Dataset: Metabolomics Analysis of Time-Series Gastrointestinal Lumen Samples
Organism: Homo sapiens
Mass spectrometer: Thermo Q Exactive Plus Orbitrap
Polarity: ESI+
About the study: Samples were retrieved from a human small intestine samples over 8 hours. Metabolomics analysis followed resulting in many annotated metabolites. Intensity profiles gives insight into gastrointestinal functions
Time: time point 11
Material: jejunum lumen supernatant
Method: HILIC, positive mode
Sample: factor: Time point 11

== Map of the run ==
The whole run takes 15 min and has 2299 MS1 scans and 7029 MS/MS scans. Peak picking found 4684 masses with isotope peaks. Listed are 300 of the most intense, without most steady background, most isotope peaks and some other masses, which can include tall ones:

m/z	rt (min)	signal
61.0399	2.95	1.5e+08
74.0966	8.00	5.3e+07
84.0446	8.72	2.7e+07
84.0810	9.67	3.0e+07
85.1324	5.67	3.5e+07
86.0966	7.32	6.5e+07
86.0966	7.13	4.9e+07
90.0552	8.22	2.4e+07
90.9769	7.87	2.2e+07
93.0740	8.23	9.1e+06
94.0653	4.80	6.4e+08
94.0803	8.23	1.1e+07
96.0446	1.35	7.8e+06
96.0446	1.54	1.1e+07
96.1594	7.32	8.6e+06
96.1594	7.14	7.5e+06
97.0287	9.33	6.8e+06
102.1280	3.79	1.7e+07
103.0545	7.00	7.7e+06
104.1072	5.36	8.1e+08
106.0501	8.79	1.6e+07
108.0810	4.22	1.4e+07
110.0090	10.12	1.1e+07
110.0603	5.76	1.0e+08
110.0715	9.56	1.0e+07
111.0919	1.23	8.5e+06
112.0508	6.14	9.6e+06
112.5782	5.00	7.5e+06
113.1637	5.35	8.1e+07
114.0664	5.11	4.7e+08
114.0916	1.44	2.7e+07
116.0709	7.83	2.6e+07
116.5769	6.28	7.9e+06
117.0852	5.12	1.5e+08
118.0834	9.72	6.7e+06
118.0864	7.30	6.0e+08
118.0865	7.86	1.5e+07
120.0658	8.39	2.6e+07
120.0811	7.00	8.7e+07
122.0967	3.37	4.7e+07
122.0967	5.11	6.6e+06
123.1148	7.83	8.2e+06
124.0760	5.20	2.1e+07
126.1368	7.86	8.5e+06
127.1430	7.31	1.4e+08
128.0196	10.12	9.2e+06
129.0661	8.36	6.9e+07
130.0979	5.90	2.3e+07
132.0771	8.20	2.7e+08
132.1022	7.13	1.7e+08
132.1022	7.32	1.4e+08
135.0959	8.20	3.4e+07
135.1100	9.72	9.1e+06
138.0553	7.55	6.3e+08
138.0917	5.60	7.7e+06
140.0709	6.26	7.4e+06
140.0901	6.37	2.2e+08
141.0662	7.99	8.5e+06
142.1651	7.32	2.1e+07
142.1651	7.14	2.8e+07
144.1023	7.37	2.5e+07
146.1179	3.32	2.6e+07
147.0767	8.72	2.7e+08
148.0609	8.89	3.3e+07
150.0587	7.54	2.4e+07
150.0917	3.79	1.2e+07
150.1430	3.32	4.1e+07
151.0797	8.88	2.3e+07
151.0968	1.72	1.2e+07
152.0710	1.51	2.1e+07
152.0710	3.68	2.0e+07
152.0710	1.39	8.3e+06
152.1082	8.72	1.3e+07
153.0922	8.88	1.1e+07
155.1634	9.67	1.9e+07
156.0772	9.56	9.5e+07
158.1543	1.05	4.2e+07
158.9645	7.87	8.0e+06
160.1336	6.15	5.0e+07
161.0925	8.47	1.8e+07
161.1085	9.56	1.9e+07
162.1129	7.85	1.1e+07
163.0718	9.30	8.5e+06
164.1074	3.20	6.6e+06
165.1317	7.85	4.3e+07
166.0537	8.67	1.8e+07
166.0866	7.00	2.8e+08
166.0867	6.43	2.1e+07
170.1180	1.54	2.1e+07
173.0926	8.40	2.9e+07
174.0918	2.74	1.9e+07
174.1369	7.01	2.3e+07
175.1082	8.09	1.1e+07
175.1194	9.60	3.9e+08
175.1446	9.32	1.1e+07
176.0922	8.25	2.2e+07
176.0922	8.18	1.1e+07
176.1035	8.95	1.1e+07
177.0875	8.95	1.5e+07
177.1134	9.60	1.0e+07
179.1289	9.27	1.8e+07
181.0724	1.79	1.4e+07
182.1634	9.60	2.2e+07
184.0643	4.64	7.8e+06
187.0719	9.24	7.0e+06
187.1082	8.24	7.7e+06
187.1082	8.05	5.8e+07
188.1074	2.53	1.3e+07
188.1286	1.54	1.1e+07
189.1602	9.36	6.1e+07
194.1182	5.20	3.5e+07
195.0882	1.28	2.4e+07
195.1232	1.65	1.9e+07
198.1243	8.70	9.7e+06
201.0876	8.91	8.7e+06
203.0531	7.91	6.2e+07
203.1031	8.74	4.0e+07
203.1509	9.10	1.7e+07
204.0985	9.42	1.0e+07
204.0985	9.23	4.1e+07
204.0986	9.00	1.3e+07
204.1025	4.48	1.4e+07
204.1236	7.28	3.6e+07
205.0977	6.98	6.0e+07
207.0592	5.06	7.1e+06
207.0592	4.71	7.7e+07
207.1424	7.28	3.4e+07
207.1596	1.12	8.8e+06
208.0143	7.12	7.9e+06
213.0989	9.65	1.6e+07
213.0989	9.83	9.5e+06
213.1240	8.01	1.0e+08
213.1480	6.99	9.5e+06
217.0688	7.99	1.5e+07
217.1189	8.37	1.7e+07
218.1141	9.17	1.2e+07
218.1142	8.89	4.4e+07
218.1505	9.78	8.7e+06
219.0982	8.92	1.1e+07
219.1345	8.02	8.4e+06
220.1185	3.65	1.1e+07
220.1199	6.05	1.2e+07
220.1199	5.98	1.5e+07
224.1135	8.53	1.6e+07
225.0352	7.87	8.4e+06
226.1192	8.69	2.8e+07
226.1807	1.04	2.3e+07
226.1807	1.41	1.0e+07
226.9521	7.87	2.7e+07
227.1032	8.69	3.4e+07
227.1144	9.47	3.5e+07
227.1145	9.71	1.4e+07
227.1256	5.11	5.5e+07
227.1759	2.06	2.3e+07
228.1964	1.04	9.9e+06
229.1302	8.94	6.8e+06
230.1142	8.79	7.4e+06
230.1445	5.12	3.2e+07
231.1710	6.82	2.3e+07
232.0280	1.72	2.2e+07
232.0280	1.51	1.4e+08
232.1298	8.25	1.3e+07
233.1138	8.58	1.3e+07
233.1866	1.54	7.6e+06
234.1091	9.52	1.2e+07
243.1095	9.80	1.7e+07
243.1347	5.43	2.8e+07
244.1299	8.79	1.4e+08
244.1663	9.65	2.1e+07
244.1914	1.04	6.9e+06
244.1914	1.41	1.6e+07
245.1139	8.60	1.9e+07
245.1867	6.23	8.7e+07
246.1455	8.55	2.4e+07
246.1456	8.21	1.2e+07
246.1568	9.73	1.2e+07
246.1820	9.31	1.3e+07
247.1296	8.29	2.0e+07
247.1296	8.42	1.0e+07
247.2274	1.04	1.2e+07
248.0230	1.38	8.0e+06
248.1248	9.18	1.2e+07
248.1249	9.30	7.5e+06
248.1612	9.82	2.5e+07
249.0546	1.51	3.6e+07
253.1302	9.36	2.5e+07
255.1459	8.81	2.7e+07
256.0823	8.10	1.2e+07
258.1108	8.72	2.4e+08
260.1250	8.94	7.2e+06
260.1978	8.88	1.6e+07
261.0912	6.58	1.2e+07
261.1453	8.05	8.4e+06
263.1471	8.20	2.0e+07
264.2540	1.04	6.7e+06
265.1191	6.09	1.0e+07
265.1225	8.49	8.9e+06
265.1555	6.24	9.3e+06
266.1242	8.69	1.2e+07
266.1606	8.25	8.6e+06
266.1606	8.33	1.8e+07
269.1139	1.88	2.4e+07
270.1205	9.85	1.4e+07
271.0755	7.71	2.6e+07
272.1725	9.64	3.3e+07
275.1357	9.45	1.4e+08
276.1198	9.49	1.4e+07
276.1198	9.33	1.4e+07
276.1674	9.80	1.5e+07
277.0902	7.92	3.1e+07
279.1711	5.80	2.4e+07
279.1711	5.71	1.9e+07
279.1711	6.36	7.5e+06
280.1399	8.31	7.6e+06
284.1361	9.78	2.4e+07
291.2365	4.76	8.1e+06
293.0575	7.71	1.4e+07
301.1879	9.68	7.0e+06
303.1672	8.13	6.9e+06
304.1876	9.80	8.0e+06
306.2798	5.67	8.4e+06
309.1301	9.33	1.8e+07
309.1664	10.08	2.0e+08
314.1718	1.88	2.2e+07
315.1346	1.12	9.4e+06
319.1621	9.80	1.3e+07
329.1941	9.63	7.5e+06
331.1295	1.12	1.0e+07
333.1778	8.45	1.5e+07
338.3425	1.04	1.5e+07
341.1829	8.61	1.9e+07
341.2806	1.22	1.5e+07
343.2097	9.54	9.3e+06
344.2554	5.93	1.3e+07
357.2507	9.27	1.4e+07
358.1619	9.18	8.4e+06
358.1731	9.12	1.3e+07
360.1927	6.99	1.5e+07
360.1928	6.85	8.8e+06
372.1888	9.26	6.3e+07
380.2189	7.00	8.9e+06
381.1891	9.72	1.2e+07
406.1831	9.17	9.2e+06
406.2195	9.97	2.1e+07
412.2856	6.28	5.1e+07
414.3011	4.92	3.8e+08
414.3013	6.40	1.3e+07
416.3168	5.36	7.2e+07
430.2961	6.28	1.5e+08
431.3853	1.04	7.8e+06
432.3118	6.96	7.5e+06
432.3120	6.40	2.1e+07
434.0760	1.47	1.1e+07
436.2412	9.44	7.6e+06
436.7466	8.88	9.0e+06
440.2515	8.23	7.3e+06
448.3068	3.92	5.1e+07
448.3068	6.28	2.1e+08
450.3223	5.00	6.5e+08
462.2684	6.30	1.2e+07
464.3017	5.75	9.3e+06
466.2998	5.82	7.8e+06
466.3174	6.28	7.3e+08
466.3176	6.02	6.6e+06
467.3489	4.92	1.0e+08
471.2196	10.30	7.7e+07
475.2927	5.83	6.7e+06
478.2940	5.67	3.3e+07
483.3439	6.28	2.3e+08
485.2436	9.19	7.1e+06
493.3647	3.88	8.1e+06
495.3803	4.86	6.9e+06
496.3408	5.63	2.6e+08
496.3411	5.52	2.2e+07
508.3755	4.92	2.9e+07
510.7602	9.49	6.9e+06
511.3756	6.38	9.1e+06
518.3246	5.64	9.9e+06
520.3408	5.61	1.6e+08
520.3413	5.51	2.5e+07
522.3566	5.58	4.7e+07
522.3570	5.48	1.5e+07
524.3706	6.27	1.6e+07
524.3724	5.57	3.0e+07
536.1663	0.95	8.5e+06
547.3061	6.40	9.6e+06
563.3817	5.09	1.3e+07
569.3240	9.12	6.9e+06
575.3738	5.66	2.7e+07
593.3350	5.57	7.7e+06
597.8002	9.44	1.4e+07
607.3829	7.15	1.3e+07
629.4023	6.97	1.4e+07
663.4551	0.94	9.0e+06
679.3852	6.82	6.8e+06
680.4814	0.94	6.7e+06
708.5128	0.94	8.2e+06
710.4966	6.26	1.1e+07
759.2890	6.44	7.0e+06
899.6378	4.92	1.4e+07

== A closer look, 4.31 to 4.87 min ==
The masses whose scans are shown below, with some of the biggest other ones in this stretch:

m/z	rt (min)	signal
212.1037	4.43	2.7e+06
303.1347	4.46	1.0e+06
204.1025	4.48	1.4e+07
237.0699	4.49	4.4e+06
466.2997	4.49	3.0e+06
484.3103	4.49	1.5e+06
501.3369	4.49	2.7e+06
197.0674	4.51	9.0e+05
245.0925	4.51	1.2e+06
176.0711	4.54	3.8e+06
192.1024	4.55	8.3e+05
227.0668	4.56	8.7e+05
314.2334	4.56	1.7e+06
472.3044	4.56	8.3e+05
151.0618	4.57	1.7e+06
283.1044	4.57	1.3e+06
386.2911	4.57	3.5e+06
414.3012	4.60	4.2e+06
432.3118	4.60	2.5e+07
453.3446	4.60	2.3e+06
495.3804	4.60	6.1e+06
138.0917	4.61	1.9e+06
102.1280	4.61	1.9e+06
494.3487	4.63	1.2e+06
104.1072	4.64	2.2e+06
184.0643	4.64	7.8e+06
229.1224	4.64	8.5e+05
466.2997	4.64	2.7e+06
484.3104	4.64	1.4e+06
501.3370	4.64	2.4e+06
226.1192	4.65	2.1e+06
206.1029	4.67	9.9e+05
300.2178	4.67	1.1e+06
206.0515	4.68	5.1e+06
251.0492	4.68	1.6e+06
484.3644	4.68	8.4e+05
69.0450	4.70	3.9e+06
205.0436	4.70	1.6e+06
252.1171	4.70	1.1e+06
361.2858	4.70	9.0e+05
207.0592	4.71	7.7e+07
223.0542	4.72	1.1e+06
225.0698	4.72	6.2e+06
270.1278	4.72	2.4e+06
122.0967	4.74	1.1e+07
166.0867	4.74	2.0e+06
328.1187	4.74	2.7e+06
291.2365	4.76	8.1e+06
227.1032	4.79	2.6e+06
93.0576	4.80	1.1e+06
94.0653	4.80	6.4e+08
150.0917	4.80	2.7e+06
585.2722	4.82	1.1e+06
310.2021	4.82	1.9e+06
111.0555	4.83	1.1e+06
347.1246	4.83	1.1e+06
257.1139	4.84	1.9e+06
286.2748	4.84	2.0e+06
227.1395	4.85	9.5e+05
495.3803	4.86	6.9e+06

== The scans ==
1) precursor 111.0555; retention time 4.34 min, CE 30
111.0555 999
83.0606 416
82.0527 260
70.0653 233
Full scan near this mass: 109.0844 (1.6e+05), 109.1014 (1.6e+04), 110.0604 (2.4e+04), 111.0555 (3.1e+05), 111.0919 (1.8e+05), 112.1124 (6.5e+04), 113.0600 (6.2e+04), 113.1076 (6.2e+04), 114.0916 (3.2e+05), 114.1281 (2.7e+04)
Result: [M+H]+ of C5H6N2O; best candidate, uncertain: Imidazole-4-acetaldehyde, O=CCc1c[nH]cn1. Confidence 0.69. Class: Azoles.
Structure candidates for C5H6N2O [M+H]+, most likely first:
  Imidazole-4-acetaldehyde, O=CCc1c[nH]cn1: 0.69
  none of these: 0.31
Fragment ions:
  111.0555: precursor
  83.0606: C4H7N2+ (loss of CO)

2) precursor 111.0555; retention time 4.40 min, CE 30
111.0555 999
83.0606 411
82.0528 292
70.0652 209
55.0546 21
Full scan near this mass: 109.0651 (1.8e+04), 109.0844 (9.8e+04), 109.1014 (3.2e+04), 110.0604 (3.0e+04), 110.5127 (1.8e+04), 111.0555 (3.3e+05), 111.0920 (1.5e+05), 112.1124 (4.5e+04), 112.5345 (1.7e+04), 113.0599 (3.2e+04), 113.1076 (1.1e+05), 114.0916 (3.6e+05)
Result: Likely Imidazole-4-acetaldehyde, O=CCc1c[nH]cn1 (C5H6N2O, [M+H]+). Confidence 0.72. Class: Azoles.
Structure candidates for C5H6N2O [M+H]+, most likely first:
  Imidazole-4-acetaldehyde, O=CCc1c[nH]cn1: 0.72
  none of these: 0.28
Fragment ions:
  111.0555: precursor
  83.0606: C4H7N2+ (loss of CO)
  55.0546: C4H7+ (loss of CN2O)

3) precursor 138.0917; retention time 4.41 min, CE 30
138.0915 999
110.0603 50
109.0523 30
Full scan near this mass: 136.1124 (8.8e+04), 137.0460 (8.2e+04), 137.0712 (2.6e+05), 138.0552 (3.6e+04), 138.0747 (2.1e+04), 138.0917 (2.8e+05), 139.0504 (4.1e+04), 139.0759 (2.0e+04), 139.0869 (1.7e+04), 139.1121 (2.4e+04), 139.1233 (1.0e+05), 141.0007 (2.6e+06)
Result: Ion C8H12NO+, likely [M+H]+ of C8H11NO; structure open. Confidence 0.97.
Structure candidates for C8H11NO [M+H]+, most likely first:
  p-phenetidine, CCOc1ccc(N)cc1: 0.11
  4-(ethylamino)phenol, CCNc1ccc(O)cc1: 0.05
  2-(ethylamino)phenol, CCNc1ccccc1O: 0.03
  none of these: 0.81
Fragment ions:
  138.0915: precursor
  110.0603: C6H8NO+ (loss of C2H4)
  109.0523: C6H7NO+•

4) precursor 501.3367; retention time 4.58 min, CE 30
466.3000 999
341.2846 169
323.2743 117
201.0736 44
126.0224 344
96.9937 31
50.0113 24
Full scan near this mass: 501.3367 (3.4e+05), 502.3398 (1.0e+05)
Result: [M+NH4]+ of C26H45NO5S; best candidate, uncertain: Taurolithocholic acid, CC(CCC(=O)NCCS(=O)(=O)O)C1CCC2C3CCC4CC(O)CCC4(C)C3CCC12C. Confidence 0.60. Class: Steroids and steroid derivatives.
Structure candidates for C26H45NO5S [M+NH4]+, most likely first:
  Taurolithocholic acid, CC(CCC(=O)NCCS(=O)(=O)O)C1CCC2C3CCC4CC(O)CCC4(C)C3CCC12C: 0.60
  none of these: 0.40
Fragment ions:
  466.3000: C26H44NO4S+ (loss of H2O + NH3)
  341.2846: C24H37O+
  323.2743: C24H35+
  201.0736: C13H13S+
  126.0224: C2H8NO3S+

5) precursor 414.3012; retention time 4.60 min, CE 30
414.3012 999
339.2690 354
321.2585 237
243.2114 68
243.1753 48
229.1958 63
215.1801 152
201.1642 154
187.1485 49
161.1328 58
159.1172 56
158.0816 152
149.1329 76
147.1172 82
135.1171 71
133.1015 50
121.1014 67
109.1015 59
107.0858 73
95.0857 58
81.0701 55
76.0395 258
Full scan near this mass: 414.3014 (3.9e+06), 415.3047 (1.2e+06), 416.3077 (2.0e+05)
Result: The ion is C26H40NO3+. Confidence 1.00. Class: Steroids and steroid derivatives.
Fragment ions:
  414.3012: precursor
  339.2690: C24H35O+ (loss of C2H5NO2)
  321.2585: C24H33+ (loss of C2H7NO3)
  243.2114: C18H27+ (loss of C8H13NO3)
  243.1753: C17H23O+ (loss of C9H17NO2)
  229.1958: C17H25+ (loss of C9H15NO3)
  215.1801: C16H23+ (loss of C10H17NO3)
  201.1642: C15H21+
  187.1485: C14H19+
  161.1328: C12H17+
  159.1172: C12H15+
  158.0816: C7H12NO3+
  149.1329: C11H17+
  147.1172: C11H15+
  135.1171: C10H15+
  133.1015: C10H13+
  121.1014: C9H13+
  109.1015: C8H13+
  107.0858: C8H11+
  95.0857: C7H11+
  81.0701: C6H9+
  76.0395: C2H6NO2+

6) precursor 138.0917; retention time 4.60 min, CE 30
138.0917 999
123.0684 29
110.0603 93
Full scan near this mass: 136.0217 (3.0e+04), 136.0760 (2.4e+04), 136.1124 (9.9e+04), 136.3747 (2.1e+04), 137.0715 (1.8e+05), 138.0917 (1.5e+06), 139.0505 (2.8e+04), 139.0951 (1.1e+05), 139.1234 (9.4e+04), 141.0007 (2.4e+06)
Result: Ion C8H12NO+, likely [M+H]+ of C8H11NO; structure open. Confidence 0.97.
Structure candidates for C8H11NO [M+H]+, most likely first:
  p-phenetidine, CCOc1ccc(N)cc1: 0.07
  o-phenetidine, CCOc1ccccc1N: 0.03
  none of these: 0.90
Fragment ions:
  138.0917: precursor
  123.0684: C7H9NO+•
  110.0603: C6H8NO+ (loss of C2H4)

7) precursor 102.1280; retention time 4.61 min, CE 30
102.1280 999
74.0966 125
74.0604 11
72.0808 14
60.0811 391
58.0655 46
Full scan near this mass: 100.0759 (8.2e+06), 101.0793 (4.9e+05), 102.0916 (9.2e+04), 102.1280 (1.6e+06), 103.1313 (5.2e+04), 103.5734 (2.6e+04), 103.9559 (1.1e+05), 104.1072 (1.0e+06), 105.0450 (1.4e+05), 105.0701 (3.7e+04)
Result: The ion is C6H16N+. Confidence 1.00. Class: Organonitrogen compounds.
Fragment ions:
  102.1280: precursor
  74.0966: C4H12N+ (loss of C2H4)
  60.0811: C3H10N+ (loss of C3H6)
  58.0655: C3H8N+ (loss of C3H8)

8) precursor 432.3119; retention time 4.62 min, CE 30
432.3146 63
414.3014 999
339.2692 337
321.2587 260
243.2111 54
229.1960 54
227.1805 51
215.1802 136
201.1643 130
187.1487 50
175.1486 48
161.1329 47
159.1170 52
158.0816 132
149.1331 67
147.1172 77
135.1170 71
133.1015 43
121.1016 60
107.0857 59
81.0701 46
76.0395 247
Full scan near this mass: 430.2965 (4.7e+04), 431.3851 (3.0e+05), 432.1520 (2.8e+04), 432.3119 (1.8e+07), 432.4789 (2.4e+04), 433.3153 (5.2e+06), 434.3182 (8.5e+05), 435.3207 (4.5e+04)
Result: The ion is C26H42NO4+. Confidence 1.00. Class: Steroids and steroid derivatives.
Fragment ions:
  432.3146: precursor
  414.3014: C26H40NO3+ (loss of H2O)
  339.2692: C24H35O+ (loss of C2H7NO3)
  321.2587: C24H33+
  243.2111: C18H27+ (loss of C8H15NO4)
  229.1960: C17H25+
  227.1805: C17H23+
  215.1802: C16H23+
  201.1643: C15H21+
  187.1487: C14H19+
  175.1486: C13H19+
  161.1329: C12H17+
  159.1170: C12H15+
  158.0816: C7H12NO3+
  149.1331: C11H17+
  147.1172: C11H15+
  135.1170: C10H15+
  133.1015: C10H13+
  121.1016: C9H13+
  107.0857: C8H11+
  81.0701: C6H9+
  76.0395: C2H6NO2+

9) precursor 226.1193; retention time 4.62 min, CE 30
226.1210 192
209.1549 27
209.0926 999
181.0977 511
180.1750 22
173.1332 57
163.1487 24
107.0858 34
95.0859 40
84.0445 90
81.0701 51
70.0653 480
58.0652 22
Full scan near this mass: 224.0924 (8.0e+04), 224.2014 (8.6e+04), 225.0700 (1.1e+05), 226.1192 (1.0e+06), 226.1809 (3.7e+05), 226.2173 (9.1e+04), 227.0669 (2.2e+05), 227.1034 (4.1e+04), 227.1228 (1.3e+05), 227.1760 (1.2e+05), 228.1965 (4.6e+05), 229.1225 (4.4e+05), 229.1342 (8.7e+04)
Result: Ion C10H16N3O3+, likely [M+H]+ of C10H15N3O3; structure open. Confidence 0.85. Class: Carboxylic acids and derivatives.
Structure candidates for C10H15N3O3 [M+H]+, most likely first:
  NC(=O)CCC1NC(=O)C2CCCN2C1=O (in silico): 0.20
  NC(=O)C1CCC(=O)N2CCCC2C(=O)N1: 0.04
  NC(=O)C1CCCN1C(=O)C1CCC(=O)N1: 0.03
  none of these: 0.73
Fragment ions:
  226.1210: precursor
  209.0926: C10H13N2O3+ (loss of NH3)
  181.0977: C9H13N2O2+ (loss of CH3NO)
  95.0859: C7H11+ (loss of C3H5N3O3)
  84.0445: C4H6NO+ (loss of C6H10N2O2)
  81.0701: C6H9+ (loss of C4H7N3O3)
  70.0653: C4H8N+ (loss of C6H8N2O3)

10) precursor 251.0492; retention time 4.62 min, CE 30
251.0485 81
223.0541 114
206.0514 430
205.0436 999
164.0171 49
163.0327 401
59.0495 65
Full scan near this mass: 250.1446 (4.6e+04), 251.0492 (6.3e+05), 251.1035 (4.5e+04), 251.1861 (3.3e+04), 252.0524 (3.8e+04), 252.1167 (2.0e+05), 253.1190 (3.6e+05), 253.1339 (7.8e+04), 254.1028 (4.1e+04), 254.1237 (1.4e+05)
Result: Ion C11H11N2O3S+, likely [M+H]+ of C11H10N2O3S; structure open. Confidence 0.86.
Fragment ions:
  251.0485: precursor
  223.0541: C10H11N2O2S+ (loss of CO)
  206.0514: C10H10N2OS+•
  205.0436: C10H9N2OS+ (loss of CH2O2)
  164.0171: C8H6NOS+ (loss of C3H5NO2)
  163.0327: C8H7N2S+ (loss of C3H4O3)
  59.0495: C3H7O+ (loss of C8H4N2O2S)

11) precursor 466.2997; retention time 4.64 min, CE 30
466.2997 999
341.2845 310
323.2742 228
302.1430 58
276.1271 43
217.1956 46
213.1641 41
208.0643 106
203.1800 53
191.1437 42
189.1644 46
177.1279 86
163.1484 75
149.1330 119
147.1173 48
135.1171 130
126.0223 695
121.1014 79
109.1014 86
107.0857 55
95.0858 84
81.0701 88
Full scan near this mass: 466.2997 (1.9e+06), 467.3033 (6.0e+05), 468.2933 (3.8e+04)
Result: Comes out with scan 4, and the two masses fit one molecule, C26H45NO5S, as [M+NH4]+ there and [M+H-H2O]+ here. That would make the ion C26H44NO4S+.
Fragment ions:
  466.2997: precursor
  341.2845: C24H37O+ (loss of C2H7NO3S)
  323.2742: C24H35+
  302.1430: C14H24NO4S+ (loss of C12H20)
  276.1271: C12H22NO4S+ (loss of C14H22)
  217.1956: C16H25+
  213.1641: C16H21+
  208.0643: C7H14NO4S+
  203.1800: C15H23+
  191.1437: C13H19O+
  189.1644: C14H21+
  177.1279: C12H17O+
  163.1484: C12H19+
  149.1330: C11H17+
  147.1173: C11H15+
  135.1171: C10H15+
  126.0223: C2H8NO3S+
  121.1014: C9H13+
  109.1014: C8H13+
  107.0857: C8H11+
  95.0858: C7H11+
  81.0701: C6H9+

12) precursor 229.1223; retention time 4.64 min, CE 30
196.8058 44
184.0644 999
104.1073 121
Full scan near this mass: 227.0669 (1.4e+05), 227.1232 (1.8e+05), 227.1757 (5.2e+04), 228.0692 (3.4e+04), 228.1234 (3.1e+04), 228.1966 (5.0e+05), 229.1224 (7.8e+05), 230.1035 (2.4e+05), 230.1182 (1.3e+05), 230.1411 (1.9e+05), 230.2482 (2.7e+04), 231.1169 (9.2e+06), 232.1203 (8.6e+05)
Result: Losses from the precursor: C2H7N to 184.0644. Small ions: 104.1073 C5H14NO+.

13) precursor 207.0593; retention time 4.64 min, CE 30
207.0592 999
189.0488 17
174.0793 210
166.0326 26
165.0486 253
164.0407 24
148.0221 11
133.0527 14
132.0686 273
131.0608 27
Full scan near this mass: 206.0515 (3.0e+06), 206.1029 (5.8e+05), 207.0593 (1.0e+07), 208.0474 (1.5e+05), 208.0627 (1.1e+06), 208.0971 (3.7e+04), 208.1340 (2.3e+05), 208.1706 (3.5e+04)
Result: The ion is C10H11N2OS+. Confidence 1.00. Class: Indoles and derivatives.
Fragment ions:
  207.0592: precursor
  189.0488: C10H9N2S+ (loss of H2O)
  174.0793: C10H10N2O+•
  166.0326: C8H8NOS+ (loss of C2H3N)
  165.0486: C8H9N2S+ (loss of C2H2O)
  148.0221: C8H6NS+ (loss of C2H5NO)
  132.0686: C8H8N2+•
  131.0608: C8H7N2+ (loss of C2H4OS)

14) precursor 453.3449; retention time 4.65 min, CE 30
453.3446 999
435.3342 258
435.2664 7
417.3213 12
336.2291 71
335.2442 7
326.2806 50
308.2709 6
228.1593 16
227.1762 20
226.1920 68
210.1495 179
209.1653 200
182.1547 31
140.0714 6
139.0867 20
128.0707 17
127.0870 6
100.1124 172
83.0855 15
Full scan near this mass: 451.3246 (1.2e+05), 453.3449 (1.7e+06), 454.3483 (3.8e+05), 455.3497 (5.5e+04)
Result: The ion is C24H45N4O4+. Confidence 1.00. Class: Lactams.
Fragment ions:
  453.3446: precursor
  435.3342: C24H43N4O3+ (loss of H2O)
  336.2291: C18H30N3O3+ (loss of C6H15NO)
  326.2806: C18H36N3O2+ (loss of C6H9NO2)
  228.1593: C12H22NO3+
  227.1762: C12H23N2O2+
  226.1920: C12H24N3O+
  210.1495: C12H20NO2+
  209.1653: C12H21N2O+
  182.1547: C11H20NO+
  139.0867: C7H11N2O+
  128.0707: C6H10NO2+
  100.1124: C6H14N+
  83.0855: C6H11+

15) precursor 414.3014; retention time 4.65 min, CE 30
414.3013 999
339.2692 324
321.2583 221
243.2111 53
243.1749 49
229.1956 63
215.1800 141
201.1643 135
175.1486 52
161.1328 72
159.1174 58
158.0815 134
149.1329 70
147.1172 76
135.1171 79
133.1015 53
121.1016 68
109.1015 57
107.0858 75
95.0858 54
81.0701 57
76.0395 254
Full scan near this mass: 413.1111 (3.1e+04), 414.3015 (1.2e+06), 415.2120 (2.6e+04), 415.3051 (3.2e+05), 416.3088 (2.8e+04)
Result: The ion is C26H40NO3+. Confidence 1.00. Class: Steroids and steroid derivatives.
Fragment ions:
  414.3013: precursor
  339.2692: C24H35O+ (loss of C2H5NO2)
  321.2583: C24H33+ (loss of C2H7NO3)
  243.2111: C18H27+ (loss of C8H13NO3)
  243.1749: C17H23O+ (loss of C9H17NO2)
  229.1956: C17H25+ (loss of C9H15NO3)
  215.1800: C16H23+ (loss of C10H17NO3)
  201.1643: C15H21+
  175.1486: C13H19+
  161.1328: C12H17+
  159.1174: C12H15+
  158.0815: C7H12NO3+
  149.1329: C11H17+
  147.1172: C11H15+
  135.1171: C10H15+
  133.1015: C10H13+
  121.1016: C9H13+
  109.1015: C8H13+
  107.0858: C8H11+
  95.0858: C7H11+
  81.0701: C6H9+
  76.0395: C2H6NO2+

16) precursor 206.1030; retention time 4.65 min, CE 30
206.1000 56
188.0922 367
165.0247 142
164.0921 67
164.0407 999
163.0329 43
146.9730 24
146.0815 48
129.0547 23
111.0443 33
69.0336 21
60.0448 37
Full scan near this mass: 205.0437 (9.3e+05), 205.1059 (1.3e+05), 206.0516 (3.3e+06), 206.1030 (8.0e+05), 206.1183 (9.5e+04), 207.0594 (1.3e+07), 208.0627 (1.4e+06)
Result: Ion formula probably C8H16NO5+. This spectrum alone may not be enough to confirm it. The spectrum may be mixed.

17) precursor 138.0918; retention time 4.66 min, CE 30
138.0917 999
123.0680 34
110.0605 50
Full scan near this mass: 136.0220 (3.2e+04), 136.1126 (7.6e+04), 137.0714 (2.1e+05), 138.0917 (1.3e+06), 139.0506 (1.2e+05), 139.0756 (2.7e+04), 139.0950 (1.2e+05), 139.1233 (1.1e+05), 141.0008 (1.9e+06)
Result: Ion C8H12NO+, likely [M+H]+ of C8H11NO; structure open. Confidence 0.97.
Structure candidates for C8H11NO [M+H]+, most likely first:
  p-phenetidine, CCOc1ccc(N)cc1: 0.07
  o-phenetidine, CCOc1ccccc1N: 0.03
  none of these: 0.90
Fragment ions:
  138.0917: precursor
  123.0680: C7H9NO+•
  110.0605: C6H8NO+ (loss of C2H4)

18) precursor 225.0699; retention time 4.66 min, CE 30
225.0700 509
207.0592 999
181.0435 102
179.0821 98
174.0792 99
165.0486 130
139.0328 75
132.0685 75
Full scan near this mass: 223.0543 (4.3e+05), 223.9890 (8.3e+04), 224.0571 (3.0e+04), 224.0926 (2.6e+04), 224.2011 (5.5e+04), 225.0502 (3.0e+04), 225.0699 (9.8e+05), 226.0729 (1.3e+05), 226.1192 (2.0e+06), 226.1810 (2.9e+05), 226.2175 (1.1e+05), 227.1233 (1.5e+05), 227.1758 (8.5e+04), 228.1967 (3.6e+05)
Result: Ion C10H13N2O2S+, likely [M+H]+ of C10H12N2O2S; structure open. Confidence 0.72. Class: Benzothiazines.
Fragment ions:
  225.0700: precursor
  207.0592: C10H11N2OS+ (loss of H2O)
  181.0435: C8H9N2OS+ (loss of C2H4O)
  179.0821: C9H11N2O2+ (loss of CH2S)
  165.0486: C8H9N2S+ (loss of C2H4O2)
  139.0328: C6H7N2S+ (loss of C4H6O2)

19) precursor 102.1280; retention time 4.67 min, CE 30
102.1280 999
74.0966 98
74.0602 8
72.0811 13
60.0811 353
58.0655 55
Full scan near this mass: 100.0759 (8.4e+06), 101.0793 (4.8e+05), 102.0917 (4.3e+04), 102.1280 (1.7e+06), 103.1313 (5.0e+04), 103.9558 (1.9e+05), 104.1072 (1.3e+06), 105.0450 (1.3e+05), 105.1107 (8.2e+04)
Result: The ion is C6H16N+. Confidence 1.00. Class: Organonitrogen compounds.
Fragment ions:
  102.1280: precursor
  74.0966: C4H12N+ (loss of C2H4)
  60.0811: C3H10N+ (loss of C3H6)
  58.0655: C3H8N+ (loss of C3H8)

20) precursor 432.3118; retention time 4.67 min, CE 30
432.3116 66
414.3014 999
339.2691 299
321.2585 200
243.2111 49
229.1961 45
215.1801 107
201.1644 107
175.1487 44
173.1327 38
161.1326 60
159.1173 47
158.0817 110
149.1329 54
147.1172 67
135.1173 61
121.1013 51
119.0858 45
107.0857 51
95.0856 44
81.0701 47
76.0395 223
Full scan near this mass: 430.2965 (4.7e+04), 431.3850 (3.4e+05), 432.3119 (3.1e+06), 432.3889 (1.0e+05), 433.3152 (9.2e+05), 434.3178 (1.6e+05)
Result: The ion is C26H42NO4+. Confidence 1.00. Class: Steroids and steroid derivatives.
Fragment ions:
  432.3116: precursor
  414.3014: C26H40NO3+ (loss of H2O)
  339.2691: C24H35O+ (loss of C2H7NO3)
  321.2585: C24H33+
  243.2111: C18H27+ (loss of C8H15NO4)
  229.1961: C17H25+
  215.1801: C16H23+
  201.1644: C15H21+
  175.1487: C13H19+
  161.1326: C12H17+
  159.1173: C12H15+
  158.0817: C7H12NO3+
  149.1329: C11H17+
  147.1172: C11H15+
  135.1173: C10H15+
  121.1013: C9H13+
  119.0858: C9H11+
  107.0857: C8H11+
  95.0856: C7H11+
  81.0701: C6H9+
  76.0395: C2H6NO2+

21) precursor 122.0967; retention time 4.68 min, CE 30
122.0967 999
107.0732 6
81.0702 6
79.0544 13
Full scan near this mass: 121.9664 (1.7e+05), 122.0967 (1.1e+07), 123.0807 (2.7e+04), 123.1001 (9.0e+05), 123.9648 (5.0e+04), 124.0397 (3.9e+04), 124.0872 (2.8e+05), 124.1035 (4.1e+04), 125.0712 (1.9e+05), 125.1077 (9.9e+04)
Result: The ion is C8H12N+. Confidence 1.00.
Fragment ions:
  122.0967: precursor
  107.0732: C7H9N+•
  81.0702: C6H9+ (loss of C2H3N)
  79.0544: C6H7+ (loss of C2H5N)

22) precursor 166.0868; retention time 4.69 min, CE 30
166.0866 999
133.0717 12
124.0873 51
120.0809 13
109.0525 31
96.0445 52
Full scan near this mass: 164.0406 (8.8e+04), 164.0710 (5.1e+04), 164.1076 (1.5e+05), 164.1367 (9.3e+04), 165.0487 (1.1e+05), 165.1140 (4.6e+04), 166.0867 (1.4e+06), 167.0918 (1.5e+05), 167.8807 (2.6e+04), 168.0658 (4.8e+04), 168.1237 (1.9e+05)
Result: The ion is C9H12NO2+. Confidence 0.98.
Fragment ions:
  166.0866: precursor
  120.0809: C8H10N+ (loss of CH2O2)
  109.0525: C6H7NO+•
  96.0445: C5H6NO+ (loss of C4H6O)

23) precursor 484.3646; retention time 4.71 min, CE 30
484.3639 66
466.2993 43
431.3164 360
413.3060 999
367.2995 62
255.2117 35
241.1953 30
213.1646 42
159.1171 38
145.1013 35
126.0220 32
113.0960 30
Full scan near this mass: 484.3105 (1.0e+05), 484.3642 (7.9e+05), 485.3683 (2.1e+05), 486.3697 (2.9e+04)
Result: Ion C27H50NO6+, likely [M+NH4]+ of C27H46O6; structure open. Confidence 0.93. Class: Steroids and steroid derivatives.
Structure candidates for C27H46O6 [M+NH4]+, most likely first:
  CC(CCC(O)C(C)C(=O)O)C1CCC2C3C(O)CC4CC(O)CCC4(C)C3CC(O)C12C: 0.24
  CC(CCCC(CO)C(=O)O)C1CCC2C3C(O)CC4CC(O)CCC4(C)C3CC(O)C12C: 0.13
  CC(CC(O)CC(C)C1CCC2C3C(O)CC4CC(O)CCC4(C)C3CC(O)C12C)C(=O)O: 0.04
  CC(CCCC(C)C1CCC2C3C(O)CC4CC(O)C(O)CC4(C)C3CC(O)C12C)C(=O)O: 0.03
  none of these: 0.56
Fragment ions:
  484.3639: precursor
  431.3164: C27H43O4+ (loss of 2 H2O + NH3)
  413.3060: C27H41O3+
  367.2995: C26H39O+
  213.1646: C16H21+

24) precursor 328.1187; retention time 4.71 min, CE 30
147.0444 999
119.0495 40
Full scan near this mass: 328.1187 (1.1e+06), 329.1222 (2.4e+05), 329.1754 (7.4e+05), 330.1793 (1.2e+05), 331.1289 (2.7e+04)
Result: The ion is C18H18NO5+. Confidence 0.99.
Fragment ions:
  147.0444: C9H7O2+ (loss of C9H11NO3)
  119.0495: C8H7O+

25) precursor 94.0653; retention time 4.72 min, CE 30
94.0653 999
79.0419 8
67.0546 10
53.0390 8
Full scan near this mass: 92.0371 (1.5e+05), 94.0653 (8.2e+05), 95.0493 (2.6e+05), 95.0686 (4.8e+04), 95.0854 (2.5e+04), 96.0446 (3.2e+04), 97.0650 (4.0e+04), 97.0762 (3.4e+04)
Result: The ion is C6H8N+. Confidence 1.00. Class: Pyridines and derivatives.
Fragment ions:
  94.0653: precursor
  79.0419: C5H5N+•
  67.0546: C5H7+ (loss of HCN)
  53.0390: C4H5+ (loss of C2H3N)

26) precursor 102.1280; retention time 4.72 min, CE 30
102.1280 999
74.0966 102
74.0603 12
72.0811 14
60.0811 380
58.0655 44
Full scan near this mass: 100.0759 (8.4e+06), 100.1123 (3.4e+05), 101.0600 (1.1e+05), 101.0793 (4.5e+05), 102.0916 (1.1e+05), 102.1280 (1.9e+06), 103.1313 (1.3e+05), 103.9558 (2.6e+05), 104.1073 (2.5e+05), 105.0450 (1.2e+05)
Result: The ion is C6H16N+. Confidence 1.00. Class: Organonitrogen compounds.
Fragment ions:
  102.1280: precursor
  74.0966: C4H12N+ (loss of C2H4)
  60.0811: C3H10N+ (loss of C3H6)
  58.0655: C3H8N+ (loss of C3H8)

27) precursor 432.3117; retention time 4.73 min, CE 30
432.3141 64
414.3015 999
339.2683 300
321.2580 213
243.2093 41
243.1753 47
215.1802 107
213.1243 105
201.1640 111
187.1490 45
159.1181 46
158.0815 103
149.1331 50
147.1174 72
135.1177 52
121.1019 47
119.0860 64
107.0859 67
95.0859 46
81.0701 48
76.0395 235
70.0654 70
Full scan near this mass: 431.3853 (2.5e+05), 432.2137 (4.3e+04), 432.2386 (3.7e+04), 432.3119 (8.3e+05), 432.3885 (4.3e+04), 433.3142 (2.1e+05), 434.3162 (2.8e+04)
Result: Glycoursodeoxycholic acid, C26H43NO5, [M+H-H2O]+, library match (level 2). SMILES C12C(O)CC3CC(O)CCC3(C)C1CCC1(C)C(C(C)CCC(=O)NCC(=O)O)CCC21. Class: Lipids and lipid-like molecules / Steroids and steroid derivatives.
Fragment ions:
  432.3141: precursor
  414.3015: C26H40NO3+ (loss of H2O)
  339.2683: C24H35O+ (loss of C2H7NO3)
  321.2580: C24H33+
  215.1802: C16H23+
  201.1640: C15H21+
  187.1490: C14H19+
  159.1181: C12H15+
  158.0815: C7H12NO3+ (*C(C)CCC(=O)NCC(=O)O)
  149.1331: C11H17+
  147.1174: C11H15+
  135.1177: C10H15+
  121.1019: C9H13+
  119.0860: C9H11+
  107.0859: C8H11+
  95.0859: C7H11+
  81.0701: C6H9+
  76.0395: C2H6NO2+

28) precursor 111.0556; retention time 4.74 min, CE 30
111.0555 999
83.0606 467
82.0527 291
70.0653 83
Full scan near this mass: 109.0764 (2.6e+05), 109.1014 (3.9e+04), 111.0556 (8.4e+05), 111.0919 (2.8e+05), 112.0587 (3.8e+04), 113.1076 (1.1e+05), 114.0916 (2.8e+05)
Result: Likely Imidazole-4-acetaldehyde, O=CCc1c[nH]cn1 (C5H6N2O, [M+H]+). Confidence 0.73. Class: Azoles.
Structure candidates for C5H6N2O [M+H]+, most likely first:
  Imidazole-4-acetaldehyde, O=CCc1c[nH]cn1: 0.73
  none of these: 0.27
Fragment ions:
  111.0555: precursor
  83.0606: C4H7N2+ (loss of CO)

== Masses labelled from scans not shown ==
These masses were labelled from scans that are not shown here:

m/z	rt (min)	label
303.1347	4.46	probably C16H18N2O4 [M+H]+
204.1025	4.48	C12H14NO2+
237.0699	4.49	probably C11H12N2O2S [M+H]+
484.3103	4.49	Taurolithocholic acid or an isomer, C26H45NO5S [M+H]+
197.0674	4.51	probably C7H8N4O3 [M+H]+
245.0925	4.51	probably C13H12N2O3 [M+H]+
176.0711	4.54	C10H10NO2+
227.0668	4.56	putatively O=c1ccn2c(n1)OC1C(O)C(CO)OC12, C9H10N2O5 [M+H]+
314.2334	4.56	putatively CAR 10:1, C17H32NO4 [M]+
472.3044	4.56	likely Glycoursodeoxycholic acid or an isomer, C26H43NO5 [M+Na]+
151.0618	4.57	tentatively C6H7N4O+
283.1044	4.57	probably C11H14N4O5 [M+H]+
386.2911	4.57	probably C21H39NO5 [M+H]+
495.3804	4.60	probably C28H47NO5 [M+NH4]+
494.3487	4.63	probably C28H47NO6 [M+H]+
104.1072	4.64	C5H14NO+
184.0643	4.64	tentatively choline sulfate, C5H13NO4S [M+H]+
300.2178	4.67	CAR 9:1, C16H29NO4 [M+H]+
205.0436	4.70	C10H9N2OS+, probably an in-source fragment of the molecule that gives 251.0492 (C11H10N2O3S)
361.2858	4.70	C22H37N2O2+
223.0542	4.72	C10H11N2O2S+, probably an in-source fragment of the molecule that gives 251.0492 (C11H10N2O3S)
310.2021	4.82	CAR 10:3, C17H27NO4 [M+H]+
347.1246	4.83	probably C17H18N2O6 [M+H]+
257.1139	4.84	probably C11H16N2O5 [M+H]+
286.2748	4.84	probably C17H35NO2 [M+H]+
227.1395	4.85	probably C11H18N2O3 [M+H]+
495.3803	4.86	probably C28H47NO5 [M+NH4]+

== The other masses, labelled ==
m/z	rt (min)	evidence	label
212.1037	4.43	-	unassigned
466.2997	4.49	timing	probably [M+H-H2O]+ of the molecule that gives 484.3103 (Taurolithocholic acid or an isomer)
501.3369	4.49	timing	probably [M+NH4]+ of the molecule that gives 484.3103 (Taurolithocholic acid or an isomer)
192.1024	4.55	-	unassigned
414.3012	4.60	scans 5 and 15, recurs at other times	C26H40NO3+ (perhaps background, or a peak's tail)
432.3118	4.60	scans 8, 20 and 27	putatively Glycoursodeoxycholic acid, C26H43NO5 [M+H-H2O]+
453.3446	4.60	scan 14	C24H45N4O4+
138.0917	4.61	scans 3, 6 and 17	probably C8H11NO [M+H]+
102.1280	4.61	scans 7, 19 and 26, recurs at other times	C6H16N+ (perhaps background, or a peak's tail)
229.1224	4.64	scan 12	unassigned
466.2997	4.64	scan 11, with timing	probably [M+H-H2O]+ of the molecule that gives 501.3370 (tentatively Taurolithocholic acid)
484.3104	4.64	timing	probably [M+H]+ of the molecule that gives 501.3370 (tentatively Taurolithocholic acid)
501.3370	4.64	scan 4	tentatively Taurolithocholic acid, C26H45NO5S [M+NH4]+
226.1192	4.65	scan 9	probably C10H15N3O3 [M+H]+
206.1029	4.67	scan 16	tentatively C8H16NO5+ (the spectrum may be mixed)
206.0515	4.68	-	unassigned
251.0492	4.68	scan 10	probably C11H10N2O3S [M+H]+
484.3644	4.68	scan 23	probably C27H46O6 [M+NH4]+
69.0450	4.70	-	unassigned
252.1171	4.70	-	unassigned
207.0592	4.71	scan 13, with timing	probably [M+H-H2O]+ of the molecule that gives 225.0698 (C10H12N2O2S)
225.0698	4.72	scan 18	probably C10H12N2O2S [M+H]+
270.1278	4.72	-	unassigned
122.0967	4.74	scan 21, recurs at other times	C8H12N+ (perhaps background, or a peak's tail)
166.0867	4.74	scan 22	C9H12NO2+
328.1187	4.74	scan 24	C18H18NO5+
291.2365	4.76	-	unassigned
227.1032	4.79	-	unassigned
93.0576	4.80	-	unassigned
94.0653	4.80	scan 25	C6H8N+
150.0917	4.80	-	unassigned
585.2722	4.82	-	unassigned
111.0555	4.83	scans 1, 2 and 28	likely Imidazole-4-acetaldehyde, C5H6N2O [M+H]+

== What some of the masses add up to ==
- At 4.49 min, 3 masses probably come from one molecule, Taurolithocholic acid or an isomer (C26H45NO5S): 484.3103 [M+H]+, 501.3369 [M+NH4]+ and 466.2997 [M+H-H2O]+.
- At 4.64 min, 3 masses probably come from one molecule, tentatively Taurolithocholic acid (C26H45NO5S): 501.3370 [M+NH4]+, 484.3104 [M+H]+ and 466.2997 [M+H-H2O]+.
- At 4.68 min, 3 masses probably come from one molecule, C11H10N2O3S: 251.0492 [M+H]+, 205.0436 fragment and 223.0542 fragment.
- At 4.72 min, 2 masses probably come from one molecule, C10H12N2O2S: 225.0698 [M+H]+ and 207.0592 [M+H-H2O]+.